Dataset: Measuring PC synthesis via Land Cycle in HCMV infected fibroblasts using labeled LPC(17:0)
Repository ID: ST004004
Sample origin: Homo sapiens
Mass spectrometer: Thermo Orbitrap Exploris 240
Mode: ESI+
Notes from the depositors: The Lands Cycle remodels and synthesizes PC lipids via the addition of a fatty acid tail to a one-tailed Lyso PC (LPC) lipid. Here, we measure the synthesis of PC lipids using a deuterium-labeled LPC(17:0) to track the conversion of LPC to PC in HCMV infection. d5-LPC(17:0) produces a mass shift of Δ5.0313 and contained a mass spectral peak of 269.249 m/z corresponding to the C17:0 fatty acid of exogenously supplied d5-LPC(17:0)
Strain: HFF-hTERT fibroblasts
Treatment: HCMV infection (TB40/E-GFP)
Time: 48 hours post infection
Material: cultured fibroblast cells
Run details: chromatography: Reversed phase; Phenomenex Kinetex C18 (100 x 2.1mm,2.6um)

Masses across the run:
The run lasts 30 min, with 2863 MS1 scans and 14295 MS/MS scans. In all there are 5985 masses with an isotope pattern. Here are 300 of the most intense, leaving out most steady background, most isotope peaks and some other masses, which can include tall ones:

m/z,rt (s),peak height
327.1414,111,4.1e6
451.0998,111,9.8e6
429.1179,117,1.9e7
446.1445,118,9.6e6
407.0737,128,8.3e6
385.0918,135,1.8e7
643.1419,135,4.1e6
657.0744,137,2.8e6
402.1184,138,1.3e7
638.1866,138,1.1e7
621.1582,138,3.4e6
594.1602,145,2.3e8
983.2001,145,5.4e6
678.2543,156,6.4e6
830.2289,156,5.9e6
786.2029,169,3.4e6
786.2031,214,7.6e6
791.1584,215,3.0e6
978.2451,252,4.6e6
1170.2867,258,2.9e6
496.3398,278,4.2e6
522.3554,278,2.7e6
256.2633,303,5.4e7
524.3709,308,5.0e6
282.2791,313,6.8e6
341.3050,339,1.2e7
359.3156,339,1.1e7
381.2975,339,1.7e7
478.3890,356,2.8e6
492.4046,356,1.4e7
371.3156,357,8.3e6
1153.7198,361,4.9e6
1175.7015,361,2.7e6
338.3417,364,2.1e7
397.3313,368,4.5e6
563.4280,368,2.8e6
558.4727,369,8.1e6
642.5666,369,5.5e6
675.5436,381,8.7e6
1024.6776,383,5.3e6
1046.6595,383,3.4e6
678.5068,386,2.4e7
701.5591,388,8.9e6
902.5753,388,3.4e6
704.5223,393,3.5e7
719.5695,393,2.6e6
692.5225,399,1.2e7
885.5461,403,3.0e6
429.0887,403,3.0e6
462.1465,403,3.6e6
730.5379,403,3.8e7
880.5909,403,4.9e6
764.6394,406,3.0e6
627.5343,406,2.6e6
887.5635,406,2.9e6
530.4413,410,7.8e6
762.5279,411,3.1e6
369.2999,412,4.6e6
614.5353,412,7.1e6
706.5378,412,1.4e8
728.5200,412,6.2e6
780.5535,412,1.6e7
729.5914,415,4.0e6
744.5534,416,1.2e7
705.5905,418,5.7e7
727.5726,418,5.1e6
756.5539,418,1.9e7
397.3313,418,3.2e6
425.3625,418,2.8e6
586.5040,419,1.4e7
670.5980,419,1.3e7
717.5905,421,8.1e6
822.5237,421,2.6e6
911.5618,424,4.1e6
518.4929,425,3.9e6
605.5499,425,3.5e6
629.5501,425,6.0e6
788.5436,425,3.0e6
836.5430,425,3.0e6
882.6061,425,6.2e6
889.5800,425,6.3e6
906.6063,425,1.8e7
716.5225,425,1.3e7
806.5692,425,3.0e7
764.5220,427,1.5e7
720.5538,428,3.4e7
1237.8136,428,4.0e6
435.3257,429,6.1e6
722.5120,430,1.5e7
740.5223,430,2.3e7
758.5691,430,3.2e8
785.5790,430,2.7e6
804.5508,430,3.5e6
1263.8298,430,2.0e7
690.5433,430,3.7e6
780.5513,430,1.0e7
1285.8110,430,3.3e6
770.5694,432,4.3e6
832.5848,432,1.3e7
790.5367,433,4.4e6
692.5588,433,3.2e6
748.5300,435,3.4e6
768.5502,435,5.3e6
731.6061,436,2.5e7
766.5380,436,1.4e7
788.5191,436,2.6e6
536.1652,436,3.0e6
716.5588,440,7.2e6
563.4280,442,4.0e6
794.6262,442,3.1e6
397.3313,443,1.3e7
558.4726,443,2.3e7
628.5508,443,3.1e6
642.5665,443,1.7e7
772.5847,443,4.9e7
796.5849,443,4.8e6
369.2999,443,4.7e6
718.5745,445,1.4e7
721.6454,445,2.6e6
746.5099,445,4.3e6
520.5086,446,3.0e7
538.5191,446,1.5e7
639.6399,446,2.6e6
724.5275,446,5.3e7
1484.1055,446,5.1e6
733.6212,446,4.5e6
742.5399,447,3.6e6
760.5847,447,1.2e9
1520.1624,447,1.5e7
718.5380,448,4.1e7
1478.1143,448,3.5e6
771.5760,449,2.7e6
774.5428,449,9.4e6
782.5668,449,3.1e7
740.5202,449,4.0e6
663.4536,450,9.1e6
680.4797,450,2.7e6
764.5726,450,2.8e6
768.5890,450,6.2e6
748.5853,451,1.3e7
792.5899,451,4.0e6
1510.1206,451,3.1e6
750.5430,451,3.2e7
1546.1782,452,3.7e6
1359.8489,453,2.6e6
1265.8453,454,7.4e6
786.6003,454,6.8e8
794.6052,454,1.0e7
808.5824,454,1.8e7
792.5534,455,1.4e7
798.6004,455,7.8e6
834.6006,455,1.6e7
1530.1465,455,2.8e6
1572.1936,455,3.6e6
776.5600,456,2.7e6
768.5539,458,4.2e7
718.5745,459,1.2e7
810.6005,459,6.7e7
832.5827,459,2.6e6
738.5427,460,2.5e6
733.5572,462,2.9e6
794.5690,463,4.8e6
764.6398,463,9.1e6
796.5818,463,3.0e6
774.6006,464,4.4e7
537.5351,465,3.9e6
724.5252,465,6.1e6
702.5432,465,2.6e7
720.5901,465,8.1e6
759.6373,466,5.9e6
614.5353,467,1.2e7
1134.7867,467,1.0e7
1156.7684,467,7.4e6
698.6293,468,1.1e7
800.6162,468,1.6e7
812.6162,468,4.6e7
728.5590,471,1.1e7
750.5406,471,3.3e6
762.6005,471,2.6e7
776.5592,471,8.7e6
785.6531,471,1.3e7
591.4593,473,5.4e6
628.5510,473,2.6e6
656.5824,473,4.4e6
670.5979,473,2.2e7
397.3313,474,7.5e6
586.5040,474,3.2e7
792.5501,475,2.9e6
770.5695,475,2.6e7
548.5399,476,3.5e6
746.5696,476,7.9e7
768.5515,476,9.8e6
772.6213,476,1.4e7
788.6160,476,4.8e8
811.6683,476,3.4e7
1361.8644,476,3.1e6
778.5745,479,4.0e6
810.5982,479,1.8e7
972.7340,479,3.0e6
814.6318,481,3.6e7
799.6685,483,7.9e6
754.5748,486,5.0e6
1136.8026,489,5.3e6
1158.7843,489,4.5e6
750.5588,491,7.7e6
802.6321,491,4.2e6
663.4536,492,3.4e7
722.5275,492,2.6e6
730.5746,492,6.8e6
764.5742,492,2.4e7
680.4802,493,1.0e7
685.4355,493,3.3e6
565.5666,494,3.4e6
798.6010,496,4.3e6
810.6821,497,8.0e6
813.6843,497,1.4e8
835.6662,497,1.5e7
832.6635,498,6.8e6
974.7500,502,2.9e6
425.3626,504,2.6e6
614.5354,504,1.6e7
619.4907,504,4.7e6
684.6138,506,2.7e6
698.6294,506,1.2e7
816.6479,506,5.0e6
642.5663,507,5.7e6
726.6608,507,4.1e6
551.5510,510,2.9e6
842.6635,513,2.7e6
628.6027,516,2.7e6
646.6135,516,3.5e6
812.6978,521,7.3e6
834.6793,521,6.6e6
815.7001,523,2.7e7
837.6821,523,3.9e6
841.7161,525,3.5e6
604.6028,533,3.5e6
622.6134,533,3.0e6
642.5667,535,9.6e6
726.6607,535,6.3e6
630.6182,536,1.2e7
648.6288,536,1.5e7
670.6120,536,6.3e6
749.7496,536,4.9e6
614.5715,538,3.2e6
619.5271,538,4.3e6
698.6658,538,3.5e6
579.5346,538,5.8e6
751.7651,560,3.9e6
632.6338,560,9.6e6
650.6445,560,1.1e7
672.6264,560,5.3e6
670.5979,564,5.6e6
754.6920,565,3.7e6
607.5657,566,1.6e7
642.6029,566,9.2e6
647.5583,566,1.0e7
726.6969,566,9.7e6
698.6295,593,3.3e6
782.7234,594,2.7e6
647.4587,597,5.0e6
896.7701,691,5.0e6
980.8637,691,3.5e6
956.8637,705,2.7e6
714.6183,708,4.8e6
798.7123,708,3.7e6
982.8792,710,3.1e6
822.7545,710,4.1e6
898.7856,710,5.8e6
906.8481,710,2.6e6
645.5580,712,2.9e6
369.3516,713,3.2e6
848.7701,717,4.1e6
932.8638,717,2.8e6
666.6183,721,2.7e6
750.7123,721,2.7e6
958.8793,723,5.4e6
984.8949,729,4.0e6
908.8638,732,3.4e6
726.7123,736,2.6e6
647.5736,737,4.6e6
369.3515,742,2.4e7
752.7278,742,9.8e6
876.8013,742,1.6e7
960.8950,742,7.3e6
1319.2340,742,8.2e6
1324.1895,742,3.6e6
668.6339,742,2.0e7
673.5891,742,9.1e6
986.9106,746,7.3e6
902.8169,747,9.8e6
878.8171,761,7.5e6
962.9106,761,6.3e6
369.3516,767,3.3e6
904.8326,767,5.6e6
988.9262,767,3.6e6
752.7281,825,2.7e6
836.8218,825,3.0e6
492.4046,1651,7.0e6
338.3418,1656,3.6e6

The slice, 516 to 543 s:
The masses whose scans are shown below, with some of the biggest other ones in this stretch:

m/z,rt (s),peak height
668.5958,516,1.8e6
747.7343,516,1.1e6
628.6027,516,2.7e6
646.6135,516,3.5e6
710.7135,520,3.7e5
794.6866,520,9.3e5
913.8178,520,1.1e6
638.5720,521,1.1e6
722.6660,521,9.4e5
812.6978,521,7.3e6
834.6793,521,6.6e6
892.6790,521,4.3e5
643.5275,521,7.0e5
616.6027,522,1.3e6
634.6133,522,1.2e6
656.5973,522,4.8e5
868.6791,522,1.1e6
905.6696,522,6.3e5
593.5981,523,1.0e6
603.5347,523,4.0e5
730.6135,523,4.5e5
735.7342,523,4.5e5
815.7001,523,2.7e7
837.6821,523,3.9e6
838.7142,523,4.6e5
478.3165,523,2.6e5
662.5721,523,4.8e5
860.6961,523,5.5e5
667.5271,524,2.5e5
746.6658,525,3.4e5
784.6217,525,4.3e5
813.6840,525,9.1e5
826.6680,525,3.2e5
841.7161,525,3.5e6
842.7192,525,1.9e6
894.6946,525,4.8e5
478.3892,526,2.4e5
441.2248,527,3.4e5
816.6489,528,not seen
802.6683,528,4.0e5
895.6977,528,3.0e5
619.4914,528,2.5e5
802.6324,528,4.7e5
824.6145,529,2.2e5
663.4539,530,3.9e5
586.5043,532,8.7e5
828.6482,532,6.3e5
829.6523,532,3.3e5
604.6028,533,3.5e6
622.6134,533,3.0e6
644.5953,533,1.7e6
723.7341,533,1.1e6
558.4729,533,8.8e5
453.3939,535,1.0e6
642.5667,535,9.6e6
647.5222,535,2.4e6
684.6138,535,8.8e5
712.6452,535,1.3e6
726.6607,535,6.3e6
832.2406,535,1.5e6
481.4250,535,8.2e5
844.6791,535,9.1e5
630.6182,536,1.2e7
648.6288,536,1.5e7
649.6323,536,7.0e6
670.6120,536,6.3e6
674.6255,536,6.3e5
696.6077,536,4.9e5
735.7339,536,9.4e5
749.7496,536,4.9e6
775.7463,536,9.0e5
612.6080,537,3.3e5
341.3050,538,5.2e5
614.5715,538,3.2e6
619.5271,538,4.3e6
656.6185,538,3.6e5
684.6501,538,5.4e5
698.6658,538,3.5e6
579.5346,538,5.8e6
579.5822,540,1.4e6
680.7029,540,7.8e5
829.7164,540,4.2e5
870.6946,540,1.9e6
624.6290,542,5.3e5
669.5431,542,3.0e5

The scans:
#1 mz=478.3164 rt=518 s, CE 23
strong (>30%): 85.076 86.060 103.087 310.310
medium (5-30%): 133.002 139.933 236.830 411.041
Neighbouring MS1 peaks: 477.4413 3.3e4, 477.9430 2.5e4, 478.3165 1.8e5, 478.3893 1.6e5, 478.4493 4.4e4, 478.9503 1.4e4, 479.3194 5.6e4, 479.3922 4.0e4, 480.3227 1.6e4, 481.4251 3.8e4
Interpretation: Unassigned. The spectrum may be mixed.

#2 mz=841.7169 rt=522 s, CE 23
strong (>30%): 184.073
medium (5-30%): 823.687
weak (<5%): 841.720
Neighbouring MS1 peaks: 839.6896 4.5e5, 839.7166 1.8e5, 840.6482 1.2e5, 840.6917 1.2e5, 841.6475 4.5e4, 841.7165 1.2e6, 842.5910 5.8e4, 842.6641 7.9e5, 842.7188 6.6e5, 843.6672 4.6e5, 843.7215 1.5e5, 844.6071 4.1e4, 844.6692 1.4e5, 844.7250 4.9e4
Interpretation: Lipid SM 44:2;O2 (C49H97N2O6P, [M+H]+); chains and positions are not fixed. Estimated probability 1.00.
Fragment ions:
184.073 C5H15NO4P+
841.720 C49H98N2O6P+ precursor

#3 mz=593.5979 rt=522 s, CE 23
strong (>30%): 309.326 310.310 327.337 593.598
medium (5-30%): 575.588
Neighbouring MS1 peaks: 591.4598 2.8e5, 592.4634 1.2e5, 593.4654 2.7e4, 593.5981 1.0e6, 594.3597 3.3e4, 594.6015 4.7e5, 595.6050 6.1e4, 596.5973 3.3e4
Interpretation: Tentatively CCCCCCCCCCCCCCCCCC(=O)NCCNC(=O)CCCCCCCCCCCCCCCCC or a related isomer (C38H76N2O2, [M+H]+). Estimated probability 0.67. Likely class: Fatty Acyls.
Fragment ions:
309.326 C20H41N2+
310.310 C20H40NO+
327.337 C20H43N2O+
575.588 C38H75N2O+ (H2O lost)
593.598 C38H77N2O2+ precursor

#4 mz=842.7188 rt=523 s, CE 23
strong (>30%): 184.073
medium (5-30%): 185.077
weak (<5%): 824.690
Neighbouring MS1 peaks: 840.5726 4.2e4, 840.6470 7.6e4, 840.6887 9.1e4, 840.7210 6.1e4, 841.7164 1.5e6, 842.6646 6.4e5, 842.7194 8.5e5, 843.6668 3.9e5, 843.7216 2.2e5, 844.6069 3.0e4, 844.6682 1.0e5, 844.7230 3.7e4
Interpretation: Lipid SM 44:2;O2 (C49H97N2O6P, [M+H]+); chains and positions are not fixed. What was isolated is the M+1 isotope of that ion. Estimated probability 0.93.

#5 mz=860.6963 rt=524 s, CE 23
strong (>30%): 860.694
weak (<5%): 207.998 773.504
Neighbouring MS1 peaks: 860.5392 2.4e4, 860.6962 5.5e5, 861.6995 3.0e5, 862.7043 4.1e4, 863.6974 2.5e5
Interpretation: Composition C50H95NNaO8+; not identified further. Another ion of the same compound would help confirm this.

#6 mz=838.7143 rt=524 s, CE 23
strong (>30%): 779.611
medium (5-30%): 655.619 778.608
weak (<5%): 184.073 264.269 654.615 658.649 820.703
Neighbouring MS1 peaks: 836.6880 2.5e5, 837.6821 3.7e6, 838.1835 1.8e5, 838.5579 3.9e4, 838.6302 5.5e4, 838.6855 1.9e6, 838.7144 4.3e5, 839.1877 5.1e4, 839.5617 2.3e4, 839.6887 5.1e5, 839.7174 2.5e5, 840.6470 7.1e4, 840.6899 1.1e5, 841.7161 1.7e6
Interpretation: Composition C50H96NO8+; not identified further. A better scan would help confirm this. Much of the strong signal is not assigned to this ion. The spectrum may be mixed.

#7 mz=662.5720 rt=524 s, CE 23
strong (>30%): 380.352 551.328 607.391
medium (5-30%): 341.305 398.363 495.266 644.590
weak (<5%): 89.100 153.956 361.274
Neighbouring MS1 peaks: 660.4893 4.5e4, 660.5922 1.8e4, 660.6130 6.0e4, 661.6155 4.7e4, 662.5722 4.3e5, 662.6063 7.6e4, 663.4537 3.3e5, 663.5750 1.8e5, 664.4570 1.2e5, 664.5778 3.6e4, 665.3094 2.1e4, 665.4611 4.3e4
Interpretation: Composition C41H76NO5+; not identified further. Much of the strong signal is not assigned to this ion.

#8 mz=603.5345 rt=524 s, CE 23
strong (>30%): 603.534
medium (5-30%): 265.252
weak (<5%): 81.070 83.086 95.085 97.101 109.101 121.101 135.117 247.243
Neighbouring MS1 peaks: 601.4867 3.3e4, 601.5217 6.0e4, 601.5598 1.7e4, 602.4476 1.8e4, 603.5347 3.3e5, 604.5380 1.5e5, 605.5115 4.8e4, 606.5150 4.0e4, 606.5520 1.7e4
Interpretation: Tentative composition C39H71O4+. Estimated probability 0.85.
Fragment ions:
81.070 C6H9+
83.086 C6H11+
95.085 C7H11+
97.101 C7H13+
109.101 C8H13+
121.101 C9H13+
135.117 C10H15+
247.243 C18H31+
265.252 C18H33O+
603.534 C39H71O4+ precursor

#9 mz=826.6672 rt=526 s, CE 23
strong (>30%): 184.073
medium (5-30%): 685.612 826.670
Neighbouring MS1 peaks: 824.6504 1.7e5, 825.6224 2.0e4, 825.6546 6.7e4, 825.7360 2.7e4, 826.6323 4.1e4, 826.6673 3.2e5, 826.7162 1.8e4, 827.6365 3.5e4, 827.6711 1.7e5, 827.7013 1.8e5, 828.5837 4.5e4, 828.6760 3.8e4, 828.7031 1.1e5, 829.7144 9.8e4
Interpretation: Lipid: PC O-40:3 (C48H92NO7P, [M+H]+).
Fragment ions:
184.073 C5H15NO4P+
685.612 C45H81O4+
826.670 C48H93NO7P+ precursor

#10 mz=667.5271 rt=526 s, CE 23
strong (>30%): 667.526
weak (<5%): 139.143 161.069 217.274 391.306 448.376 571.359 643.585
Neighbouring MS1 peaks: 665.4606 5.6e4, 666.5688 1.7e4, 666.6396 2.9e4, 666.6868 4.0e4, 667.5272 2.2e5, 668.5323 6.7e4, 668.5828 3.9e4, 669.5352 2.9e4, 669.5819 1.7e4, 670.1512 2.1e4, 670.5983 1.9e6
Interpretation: Composition C41H72NaO5+; not identified further. Another ion of the same compound would help confirm this.

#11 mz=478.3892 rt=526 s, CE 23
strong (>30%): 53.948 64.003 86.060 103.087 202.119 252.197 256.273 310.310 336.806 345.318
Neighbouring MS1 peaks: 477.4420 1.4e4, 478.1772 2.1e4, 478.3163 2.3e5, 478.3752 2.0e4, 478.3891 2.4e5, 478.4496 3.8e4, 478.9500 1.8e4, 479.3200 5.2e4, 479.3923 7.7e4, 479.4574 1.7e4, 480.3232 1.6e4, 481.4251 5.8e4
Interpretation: Tentative composition C29H52NO4+. The spectrum may be mixed.

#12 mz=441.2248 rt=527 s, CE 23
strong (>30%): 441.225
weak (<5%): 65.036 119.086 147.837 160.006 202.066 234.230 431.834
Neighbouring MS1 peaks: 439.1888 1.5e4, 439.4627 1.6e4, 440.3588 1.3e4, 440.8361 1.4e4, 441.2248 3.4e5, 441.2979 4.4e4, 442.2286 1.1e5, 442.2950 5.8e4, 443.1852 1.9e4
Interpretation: Tentative composition C24H34NaO6+. Another ion of the same compound would help confirm this.

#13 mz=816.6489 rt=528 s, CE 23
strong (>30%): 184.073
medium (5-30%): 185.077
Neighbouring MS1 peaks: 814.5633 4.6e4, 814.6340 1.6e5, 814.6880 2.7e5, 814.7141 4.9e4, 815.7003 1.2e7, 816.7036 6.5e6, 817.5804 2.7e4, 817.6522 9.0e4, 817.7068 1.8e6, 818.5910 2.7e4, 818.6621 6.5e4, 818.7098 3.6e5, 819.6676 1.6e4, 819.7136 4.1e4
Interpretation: Ion C46H91NO8P+, likely [M+H]+ of C46H90NO8P; structure open. Estimated probability 0.83. Likely class: Glycerophospholipids. A better scan would help confirm this.
Fragment ions:
184.073 C5H15NO4P+

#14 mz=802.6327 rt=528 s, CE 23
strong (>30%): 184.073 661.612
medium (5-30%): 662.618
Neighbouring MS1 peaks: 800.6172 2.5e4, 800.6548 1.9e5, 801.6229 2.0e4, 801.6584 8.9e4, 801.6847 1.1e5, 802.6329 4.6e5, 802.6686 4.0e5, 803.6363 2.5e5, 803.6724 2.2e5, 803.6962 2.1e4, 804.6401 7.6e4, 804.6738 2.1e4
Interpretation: Composition C45H89NO8P+; not identified further. Estimated probability 0.99. Likely class: Glycerophospholipids.
Fragment ions:
184.073 C5H15NO4P+
661.612 C43H81O4+ (C2H8NO4P lost)

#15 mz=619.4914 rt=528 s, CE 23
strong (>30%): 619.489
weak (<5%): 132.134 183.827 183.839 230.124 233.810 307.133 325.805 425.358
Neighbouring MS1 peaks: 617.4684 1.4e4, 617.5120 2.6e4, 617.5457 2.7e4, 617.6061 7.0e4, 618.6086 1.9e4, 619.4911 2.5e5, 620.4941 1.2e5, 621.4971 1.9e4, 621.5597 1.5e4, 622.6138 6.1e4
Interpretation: Composition C36H68NaO6+; not identified further. Another ion of the same compound would help confirm this.

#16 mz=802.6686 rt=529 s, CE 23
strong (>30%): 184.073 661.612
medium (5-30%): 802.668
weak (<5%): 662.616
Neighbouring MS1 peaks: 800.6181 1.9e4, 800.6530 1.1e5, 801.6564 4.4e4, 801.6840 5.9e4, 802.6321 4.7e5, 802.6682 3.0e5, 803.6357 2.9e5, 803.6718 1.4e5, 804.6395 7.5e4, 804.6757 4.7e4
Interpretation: Likely the lipid PC O-38:1 (C46H92NO7P, [M+H]+). Estimated probability 0.79. The spectrum may be mixed.
Fragment ions:
184.073 C5H15NO4P+
661.612 C43H81O4+
802.668 C46H93NO7P+ precursor

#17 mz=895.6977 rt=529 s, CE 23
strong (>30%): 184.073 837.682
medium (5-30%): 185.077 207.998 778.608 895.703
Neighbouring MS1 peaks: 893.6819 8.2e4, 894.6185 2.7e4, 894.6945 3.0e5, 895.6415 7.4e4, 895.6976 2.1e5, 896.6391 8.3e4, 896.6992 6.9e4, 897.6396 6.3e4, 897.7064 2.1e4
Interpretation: Likely the lipid PC 44:4 (C52H96NO8P, [M+H]+). What was isolated is the M+1 isotope of that ion. Estimated probability 0.77.

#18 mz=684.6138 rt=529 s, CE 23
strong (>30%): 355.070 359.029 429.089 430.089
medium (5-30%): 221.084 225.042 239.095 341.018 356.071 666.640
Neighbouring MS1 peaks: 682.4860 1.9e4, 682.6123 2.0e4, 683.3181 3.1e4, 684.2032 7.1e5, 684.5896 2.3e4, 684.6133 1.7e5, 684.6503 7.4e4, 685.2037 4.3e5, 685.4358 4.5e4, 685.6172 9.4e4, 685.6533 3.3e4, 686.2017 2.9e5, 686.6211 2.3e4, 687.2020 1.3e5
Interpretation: Likely siloxane background ion. Estimated probability 0.95. The spectrum may be mixed.

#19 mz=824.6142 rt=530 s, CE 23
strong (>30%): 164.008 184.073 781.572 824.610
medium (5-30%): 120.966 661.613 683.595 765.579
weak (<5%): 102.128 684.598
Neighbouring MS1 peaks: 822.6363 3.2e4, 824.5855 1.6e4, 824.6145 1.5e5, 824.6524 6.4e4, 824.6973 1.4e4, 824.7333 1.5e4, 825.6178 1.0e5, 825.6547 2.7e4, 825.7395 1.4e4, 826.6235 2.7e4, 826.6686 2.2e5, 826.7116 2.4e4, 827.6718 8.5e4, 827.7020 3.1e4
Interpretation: Tentative composition C45H88NNaO8P+. Estimated probability 0.83. Likely class: Glycerophospholipids.
Fragment ions:
102.128 C6H16N+
164.008 C2H8NNaO4P+
661.613 C43H81O4+ (C2H7NNaO4P lost)
683.595 C43H80NaO4+ (C2H8NO4P lost)
765.579 C45H82O7P+
781.572 C43H83NaO8P+ (C2H5N lost)
824.610 C45H88NNaO8P+ precursor

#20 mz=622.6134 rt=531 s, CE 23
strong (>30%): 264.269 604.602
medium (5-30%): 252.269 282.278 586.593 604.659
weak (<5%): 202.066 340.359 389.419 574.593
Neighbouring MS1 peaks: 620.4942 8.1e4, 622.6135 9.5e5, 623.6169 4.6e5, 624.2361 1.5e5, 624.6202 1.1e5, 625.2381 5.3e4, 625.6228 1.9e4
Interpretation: The fragments point to ceramide: Cer 18:1;O2/22:0, C40H79NO3, [M+H]+.
Fragment ions:
252.269 C17H34N+
264.269 C18H34N+
282.278 C18H36NO+
574.593 C39H76NO+ (CH4O2 lost)
586.593 C40H76NO+ (2 H2O lost)
604.602 C40H78NO2+ (H2O lost)

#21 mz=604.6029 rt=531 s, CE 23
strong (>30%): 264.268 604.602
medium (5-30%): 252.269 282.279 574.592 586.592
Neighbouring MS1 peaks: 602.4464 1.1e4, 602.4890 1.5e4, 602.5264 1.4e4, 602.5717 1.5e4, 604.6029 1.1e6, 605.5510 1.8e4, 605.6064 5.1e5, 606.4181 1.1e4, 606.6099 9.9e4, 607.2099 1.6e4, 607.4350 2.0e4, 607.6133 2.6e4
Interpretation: Comes out with scan 20, and the two masses fit one molecule, C40H79NO3, as [M+H]+ there and [M+H-H2O]+ here. That would make the ion C40H78NO2+.
Fragment ions:
252.269 C17H34N+
264.268 C18H34N+
282.279 C18H36NO+
574.592 C39H76NO+ (CH2O lost)
586.592 C40H76NO+ (H2O lost)
604.602 C40H78NO2+ precursor

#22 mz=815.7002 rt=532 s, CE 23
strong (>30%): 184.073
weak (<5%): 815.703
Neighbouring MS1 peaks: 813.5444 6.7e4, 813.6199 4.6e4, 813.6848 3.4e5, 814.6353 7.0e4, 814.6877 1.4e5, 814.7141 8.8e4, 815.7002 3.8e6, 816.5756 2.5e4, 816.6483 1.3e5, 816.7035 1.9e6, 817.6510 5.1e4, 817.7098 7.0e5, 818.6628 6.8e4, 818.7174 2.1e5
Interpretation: Ion C47H96N2O6P+, likely [M+H]+ of C47H95N2O6P; structure open. Estimated probability 0.87. Likely class: Sphingolipids.
Fragment ions:
184.073 C5H15NO4P+
815.703 C47H96N2O6P+ precursor

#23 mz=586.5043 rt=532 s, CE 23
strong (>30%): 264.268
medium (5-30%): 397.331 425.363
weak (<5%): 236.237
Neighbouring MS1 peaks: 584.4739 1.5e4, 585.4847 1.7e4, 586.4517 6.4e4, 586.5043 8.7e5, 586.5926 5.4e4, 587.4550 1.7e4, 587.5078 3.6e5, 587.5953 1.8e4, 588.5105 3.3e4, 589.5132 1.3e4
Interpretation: Composition C34H68NO6+; not identified further. Estimated probability 0.95.
Fragment ions:
264.268 C18H34N+
397.331 C24H45O4+ (C10H23NO2 lost)
425.363 C26H49O4+ (C8H19NO2 lost)

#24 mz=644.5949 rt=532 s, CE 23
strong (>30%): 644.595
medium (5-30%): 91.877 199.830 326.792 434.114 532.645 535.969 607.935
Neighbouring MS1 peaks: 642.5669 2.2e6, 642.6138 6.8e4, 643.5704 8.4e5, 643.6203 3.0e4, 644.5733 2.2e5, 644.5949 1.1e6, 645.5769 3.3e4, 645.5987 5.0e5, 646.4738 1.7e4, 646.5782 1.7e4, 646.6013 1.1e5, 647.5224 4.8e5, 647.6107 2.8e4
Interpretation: Appears at about the same time as scan 20, and the two masses fit one molecule, C40H79NO3, as [M+H]+ there and [M+Na]+ here. That would make the ion C40H79NNaO3+.

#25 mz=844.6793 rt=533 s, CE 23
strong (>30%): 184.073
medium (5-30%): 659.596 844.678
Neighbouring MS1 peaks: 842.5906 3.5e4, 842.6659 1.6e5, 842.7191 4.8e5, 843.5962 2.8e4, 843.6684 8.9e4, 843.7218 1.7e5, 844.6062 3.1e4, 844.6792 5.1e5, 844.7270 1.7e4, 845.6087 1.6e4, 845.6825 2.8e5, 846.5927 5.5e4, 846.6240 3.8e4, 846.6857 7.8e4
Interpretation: Ion C48H95NO8P+, likely [M+H]+ of C48H94NO8P; structure open. Estimated probability 0.88. Likely class: Glycerophospholipids.
Fragment ions:
184.073 C5H15NO4P+
659.596 C43H79O4+
844.678 C48H95NO8P+ precursor

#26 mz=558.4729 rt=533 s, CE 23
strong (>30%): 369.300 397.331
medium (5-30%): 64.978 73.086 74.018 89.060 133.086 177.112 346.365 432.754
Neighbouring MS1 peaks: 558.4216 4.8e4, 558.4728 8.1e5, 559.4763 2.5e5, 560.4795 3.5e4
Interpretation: Ion C32H64NO6+, likely [M+NH4]+ of C32H60O6; structure open. A better scan would help confirm this. Estimated probability 0.93.
Chance of each structure for C32H60O6 [M+NH4]+:
2,2-bis(octanoyloxymethyl)butyl decanoate, CCCCCCCCCC(=O)OCC(CC)(COC(=O)CCCCCCC)COC(=O)CCCCCCC (7%)
none of these (93%)
Fragment ions:
369.300 C22H41O4+ (C10H23NO2 lost)
397.331 C24H45O4+ (C8H19NO2 lost)

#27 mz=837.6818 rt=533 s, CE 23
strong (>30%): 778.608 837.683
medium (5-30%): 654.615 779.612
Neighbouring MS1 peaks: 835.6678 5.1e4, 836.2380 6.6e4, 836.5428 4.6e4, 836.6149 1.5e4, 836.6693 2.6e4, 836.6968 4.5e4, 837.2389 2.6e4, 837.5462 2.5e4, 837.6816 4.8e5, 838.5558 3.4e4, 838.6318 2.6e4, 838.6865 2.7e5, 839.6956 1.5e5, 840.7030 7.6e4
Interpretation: Elutes with scan 22, and together they fit one molecule, C47H95N2O6P, as [M+H]+ there and [M+Na]+ here. That would make the ion C47H95N2NaO6P+.
Fragment ions:
654.615 C42H81NNaO2+ (C5H14NO4P lost)
778.608 C44H86NNaO6P+ (C3H9N lost)
837.683 C47H95N2NaO6P+ precursor

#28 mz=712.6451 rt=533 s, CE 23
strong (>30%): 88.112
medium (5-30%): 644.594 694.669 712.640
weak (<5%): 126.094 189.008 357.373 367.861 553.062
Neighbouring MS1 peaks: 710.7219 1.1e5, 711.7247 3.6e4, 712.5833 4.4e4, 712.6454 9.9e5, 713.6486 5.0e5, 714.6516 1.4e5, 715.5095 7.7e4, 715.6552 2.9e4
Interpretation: Tentative composition C43H86NO6+. Estimated probability 0.61.
Fragment ions:
357.373 C23H49O2+
712.640 C43H86NO6+ precursor

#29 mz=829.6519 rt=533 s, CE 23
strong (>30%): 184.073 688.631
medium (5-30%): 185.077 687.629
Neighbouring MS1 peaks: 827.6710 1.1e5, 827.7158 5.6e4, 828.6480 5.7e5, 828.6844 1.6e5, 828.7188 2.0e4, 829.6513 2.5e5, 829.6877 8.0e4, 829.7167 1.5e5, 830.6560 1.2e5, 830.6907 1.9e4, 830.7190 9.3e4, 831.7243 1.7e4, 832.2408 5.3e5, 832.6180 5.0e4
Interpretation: Composition C47H91NO8P+; not identified further. Estimated probability 0.97. Likely class: Glycerophospholipids. What was isolated is the M+1 isotope of that ion.

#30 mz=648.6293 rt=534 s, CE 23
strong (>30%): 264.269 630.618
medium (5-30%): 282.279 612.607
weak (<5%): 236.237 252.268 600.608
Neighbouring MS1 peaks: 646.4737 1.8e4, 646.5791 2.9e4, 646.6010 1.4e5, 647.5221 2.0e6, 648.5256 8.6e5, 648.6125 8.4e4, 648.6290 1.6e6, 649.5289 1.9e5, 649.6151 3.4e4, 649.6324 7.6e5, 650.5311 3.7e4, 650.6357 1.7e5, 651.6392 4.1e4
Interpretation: Level 3: Cer 18:1;O2/24:1 | C42H81NO3 | [M+H]+.
Fragment ions:
252.268 C17H34N+
264.269 C18H34N+
282.279 C18H36NO+
612.607 C42H78NO+ (2 H2O lost)
630.618 C42H80NO2+ (H2O lost)

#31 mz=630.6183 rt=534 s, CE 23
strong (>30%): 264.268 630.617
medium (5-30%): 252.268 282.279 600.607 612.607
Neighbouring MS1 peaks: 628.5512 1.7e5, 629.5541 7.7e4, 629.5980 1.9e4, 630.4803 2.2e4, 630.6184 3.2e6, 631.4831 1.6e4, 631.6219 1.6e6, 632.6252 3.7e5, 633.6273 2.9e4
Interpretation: Comes out with scan 30, and the two masses fit one molecule, C42H81NO3, as [M+H]+ there and [M+H-H2O]+ here. So this ion is probably C42H80NO2+.
Fragment ions:
252.268 C17H34N+
264.268 C18H34N+
282.279 C18H36NO+
600.607 C41H78NO+ (CH2O lost)
612.607 C42H78NO+ (H2O lost)
630.617 C42H80NO2+ precursor

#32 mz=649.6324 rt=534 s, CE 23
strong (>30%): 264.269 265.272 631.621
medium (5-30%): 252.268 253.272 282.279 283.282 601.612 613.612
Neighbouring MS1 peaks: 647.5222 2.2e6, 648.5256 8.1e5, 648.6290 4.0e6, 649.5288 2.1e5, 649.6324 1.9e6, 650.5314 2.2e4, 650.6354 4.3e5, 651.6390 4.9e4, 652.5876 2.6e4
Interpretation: Composition C42H82NO3+; not identified further. What was isolated is the M+1 isotope of that ion.

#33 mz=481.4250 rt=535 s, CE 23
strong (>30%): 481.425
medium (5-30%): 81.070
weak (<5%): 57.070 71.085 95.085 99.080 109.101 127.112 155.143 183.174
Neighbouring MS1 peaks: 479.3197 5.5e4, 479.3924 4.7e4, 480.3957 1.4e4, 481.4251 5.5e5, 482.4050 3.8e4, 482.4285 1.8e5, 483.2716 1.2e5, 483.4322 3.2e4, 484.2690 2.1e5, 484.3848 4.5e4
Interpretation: Composition C30H57O4+; not identified further. Estimated probability 0.99. Likely class: Glycerolipids.
Fragment ions:
57.070 C4H9+
71.085 C5H11+
81.070 C6H9+
95.085 C7H11+
99.080 C6H11O+
109.101 C8H13+
127.112 C8H15O+
155.143 C10H19O+
183.174 C12H23O+
481.425 C30H57O4+ precursor

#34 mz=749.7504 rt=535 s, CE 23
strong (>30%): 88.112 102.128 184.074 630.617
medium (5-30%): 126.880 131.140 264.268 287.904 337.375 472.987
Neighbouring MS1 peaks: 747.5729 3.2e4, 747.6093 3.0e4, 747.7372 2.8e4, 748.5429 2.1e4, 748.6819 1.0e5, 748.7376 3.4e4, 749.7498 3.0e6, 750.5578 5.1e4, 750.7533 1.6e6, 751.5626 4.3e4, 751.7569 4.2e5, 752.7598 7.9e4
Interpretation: Not annotated.

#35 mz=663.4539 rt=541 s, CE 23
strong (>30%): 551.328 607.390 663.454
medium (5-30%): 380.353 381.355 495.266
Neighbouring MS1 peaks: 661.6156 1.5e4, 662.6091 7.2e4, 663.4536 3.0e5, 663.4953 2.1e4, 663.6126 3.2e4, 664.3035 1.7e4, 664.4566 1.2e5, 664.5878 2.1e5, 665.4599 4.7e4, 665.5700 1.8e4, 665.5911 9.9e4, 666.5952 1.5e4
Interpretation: [M+H]+ of C42H63O4P, probably Tris(2,4-di-tert-butylphenyl)phosphate, CC(C)(C)c1ccc(OP(=O)(Oc2ccc(C(C)(C)C)cc2C(C)(C)C)Oc2ccc(C(C)(C)C)cc2C(C)(C)C)c(C(C)(C)C)c1. Estimated probability 0.78. Likely class: Organic phosphoric acids and derivatives.
Chance of each structure for C42H63O4P [M+H]+:
Tris(2,4-di-tert-butylphenyl)phosphate, CC(C)(C)c1ccc(OP(=O)(Oc2ccc(C(C)(C)C)cc2C(C)(C)C)Oc2ccc(C(C)(C)C)cc2C(C)(C)C)c(C(C)(C)C)c1 (78%)
none of these (22%)
Fragment ions:
495.266 C30H40O4P+ (C12H24 lost)
551.328 C34H48O4P+ (C8H16 lost)
607.390 C38H56O4P+ (C4H8 lost)
663.454 C42H64O4P+ precursor

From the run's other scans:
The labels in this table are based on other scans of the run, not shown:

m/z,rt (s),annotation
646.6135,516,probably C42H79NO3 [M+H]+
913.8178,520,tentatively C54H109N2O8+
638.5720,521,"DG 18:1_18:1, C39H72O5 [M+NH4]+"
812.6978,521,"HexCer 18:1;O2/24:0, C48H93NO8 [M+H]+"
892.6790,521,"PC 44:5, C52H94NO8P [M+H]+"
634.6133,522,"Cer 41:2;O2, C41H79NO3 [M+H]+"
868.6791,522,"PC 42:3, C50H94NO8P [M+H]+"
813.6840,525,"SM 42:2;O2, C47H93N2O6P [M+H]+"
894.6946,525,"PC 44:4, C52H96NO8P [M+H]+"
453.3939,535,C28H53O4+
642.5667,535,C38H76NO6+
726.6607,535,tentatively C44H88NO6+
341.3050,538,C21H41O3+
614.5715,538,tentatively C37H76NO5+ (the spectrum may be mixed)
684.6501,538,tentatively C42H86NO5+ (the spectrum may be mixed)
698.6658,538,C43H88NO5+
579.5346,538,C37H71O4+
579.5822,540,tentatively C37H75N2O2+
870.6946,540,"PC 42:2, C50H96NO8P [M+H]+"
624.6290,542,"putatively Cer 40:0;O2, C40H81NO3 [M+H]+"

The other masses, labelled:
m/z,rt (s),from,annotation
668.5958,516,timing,probably [M+Na]+ of the molecule that gives 646.6135 (C42H79NO3)
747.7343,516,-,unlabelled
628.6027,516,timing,probably [M+H-H2O]+ of the molecule that gives 646.6135 (C42H79NO3)
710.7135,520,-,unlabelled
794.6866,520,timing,probably [M+H-H2O]+ of the molecule that gives 812.6978 (HexCer 18:1;O2/24:0)
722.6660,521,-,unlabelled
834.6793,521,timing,probably [M+Na]+ of the molecule that gives 812.6978 (HexCer 18:1;O2/24:0)
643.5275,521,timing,probably [M+Na]+ of the molecule that gives 638.5720 (DG 18:1_18:1)
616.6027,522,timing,probably [M+H-H2O]+ of the molecule that gives 634.6133 (Cer 41:2;O2)
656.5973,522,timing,probably [M+Na]+ of the molecule that gives 634.6133 (Cer 41:2;O2)
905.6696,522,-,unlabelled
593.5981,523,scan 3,"tentatively CCCCCCCCCCCCCCCCCC(=O)NCCNC(=O)CCCCCCCCCCCCCCCCC or an isomer, C38H76N2O2 [M+H]+, usually a lab contaminant"
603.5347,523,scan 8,tentatively C39H71O4+
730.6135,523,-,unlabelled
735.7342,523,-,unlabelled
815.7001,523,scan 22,probably C47H95N2O6P [M+H]+
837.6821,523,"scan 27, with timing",probably [M+Na]+ of the molecule that gives 815.7001 (C47H95N2O6P)
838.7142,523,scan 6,probably C50H96NO8+ (the spectrum may be mixed)
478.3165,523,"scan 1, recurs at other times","unlabelled (perhaps background, or a peak's tail)"
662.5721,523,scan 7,probably C41H76NO5+ (the spectrum may be mixed)
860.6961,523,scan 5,probably C50H95NNaO8+
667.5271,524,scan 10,probably C41H72NaO5+
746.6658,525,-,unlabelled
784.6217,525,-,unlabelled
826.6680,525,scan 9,"PC O-40:3, C48H92NO7P [M+H]+"
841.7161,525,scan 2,"SM 44:2;O2, C49H97N2O6P [M+H]+"
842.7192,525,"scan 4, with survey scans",probably an isotope peak of 841.7161
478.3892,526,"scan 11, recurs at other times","tentatively C29H52NO4+ (the spectrum may be mixed) (perhaps background, or a peak's tail)"
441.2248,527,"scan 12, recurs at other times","tentatively C24H34NaO6+ (perhaps background, or a peak's tail)"
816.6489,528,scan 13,"probably C46H90NO8P [M+H]+ (not in the survey scan, so doubtful)"
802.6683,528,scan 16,"likely PC O-38:1, C46H92NO7P [M+H]+ (the spectrum may be mixed)"
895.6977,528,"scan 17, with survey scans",probably an isotope peak of 894.6946
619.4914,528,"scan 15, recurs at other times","probably C36H68NaO6+ (perhaps background, or a peak's tail)"
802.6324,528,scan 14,C45H89NO8P+
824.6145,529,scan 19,tentatively C45H88NNaO8P+
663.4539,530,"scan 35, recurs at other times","likely Tris(2,4-di-tert-butylphenyl)phosphate, C42H63O4P [M+H]+, usually a lab contaminant (perhaps background, or a peak's tail)"
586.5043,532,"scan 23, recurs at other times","C34H68NO6+ (perhaps background, or a peak's tail)"
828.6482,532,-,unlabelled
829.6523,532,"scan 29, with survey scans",probably an isotope peak of 828.6482
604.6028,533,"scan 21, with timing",probably [M+H-H2O]+ of the molecule that gives 622.6134 (Cer 18:1;O2/22:0)
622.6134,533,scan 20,"Cer 18:1;O2/22:0, C40H79NO3 [M+H]+"
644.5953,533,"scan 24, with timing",probably [M+Na]+ of the molecule that gives 622.6134 (Cer 18:1;O2/22:0)
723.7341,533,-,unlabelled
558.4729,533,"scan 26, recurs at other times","probably C32H60O6 [M+NH4]+ (perhaps background, or a peak's tail)"
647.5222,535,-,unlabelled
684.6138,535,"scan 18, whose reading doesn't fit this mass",unlabelled
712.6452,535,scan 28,tentatively C43H86NO6+
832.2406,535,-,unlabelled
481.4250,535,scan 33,C30H57O4+
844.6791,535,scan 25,probably C48H94NO8P [M+H]+
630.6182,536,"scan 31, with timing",probably [M+H-H2O]+ of the molecule that gives 648.6288 (Cer 18:1;O2/24:1)
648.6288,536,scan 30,"Cer 18:1;O2/24:1, C42H81NO3 [M+H]+"
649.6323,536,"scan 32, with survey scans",probably an isotope peak of 648.6288
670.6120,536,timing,probably [M+Na]+ of the molecule that gives 648.6288 (Cer 18:1;O2/24:1)
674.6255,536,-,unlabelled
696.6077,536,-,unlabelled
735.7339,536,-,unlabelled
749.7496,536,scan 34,unlabelled
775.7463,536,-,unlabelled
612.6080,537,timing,probably [M+H-2H2O]+ of the molecule that gives 648.6288 (Cer 18:1;O2/24:1)
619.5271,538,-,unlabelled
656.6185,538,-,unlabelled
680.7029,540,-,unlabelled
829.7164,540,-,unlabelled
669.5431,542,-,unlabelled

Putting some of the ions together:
- At 516 s, 3 masses probably come from one molecule, C42H79NO3: 646.6135 [M+H]+, 668.5958 [M+Na]+ and 628.6027 [M+H-H2O]+.
- At 521 s, 3 masses probably come from one molecule, HexCer 18:1;O2/24:0 (C48H93NO8): 812.6978 [M+H]+, 834.6793 [M+Na]+ and 794.6866 [M+H-H2O]+.
- At 521 s, 2 masses probably come from one molecule, DG 18:1_18:1 (C39H72O5): 638.5720 [M+NH4]+ and 643.5275 [M+Na]+.
- At 522 s, 3 masses probably come from one molecule, Cer 41:2;O2 (C41H79NO3): 634.6133 [M+H]+, 656.5973 [M+Na]+ and 616.6027 [M+H-H2O]+.
- At 523 s, 2 masses probably come from one molecule, C47H95N2O6P: 815.7001 [M+H]+ and 837.6821 [M+Na]+.
- At 533 s, 3 masses probably come from one molecule, Cer 18:1;O2/22:0 (C40H79NO3): 622.6134 [M+H]+, 644.5953 [M+Na]+ and 604.6028 [M+H-H2O]+.
- At 536 s, 4 masses probably come from one molecule, Cer 18:1;O2/24:1 (C42H81NO3): 648.6288 [M+H]+, 670.6120 [M+Na]+, 630.6182 [M+H-H2O]+ and 612.6080 [M+H-2H2O]+.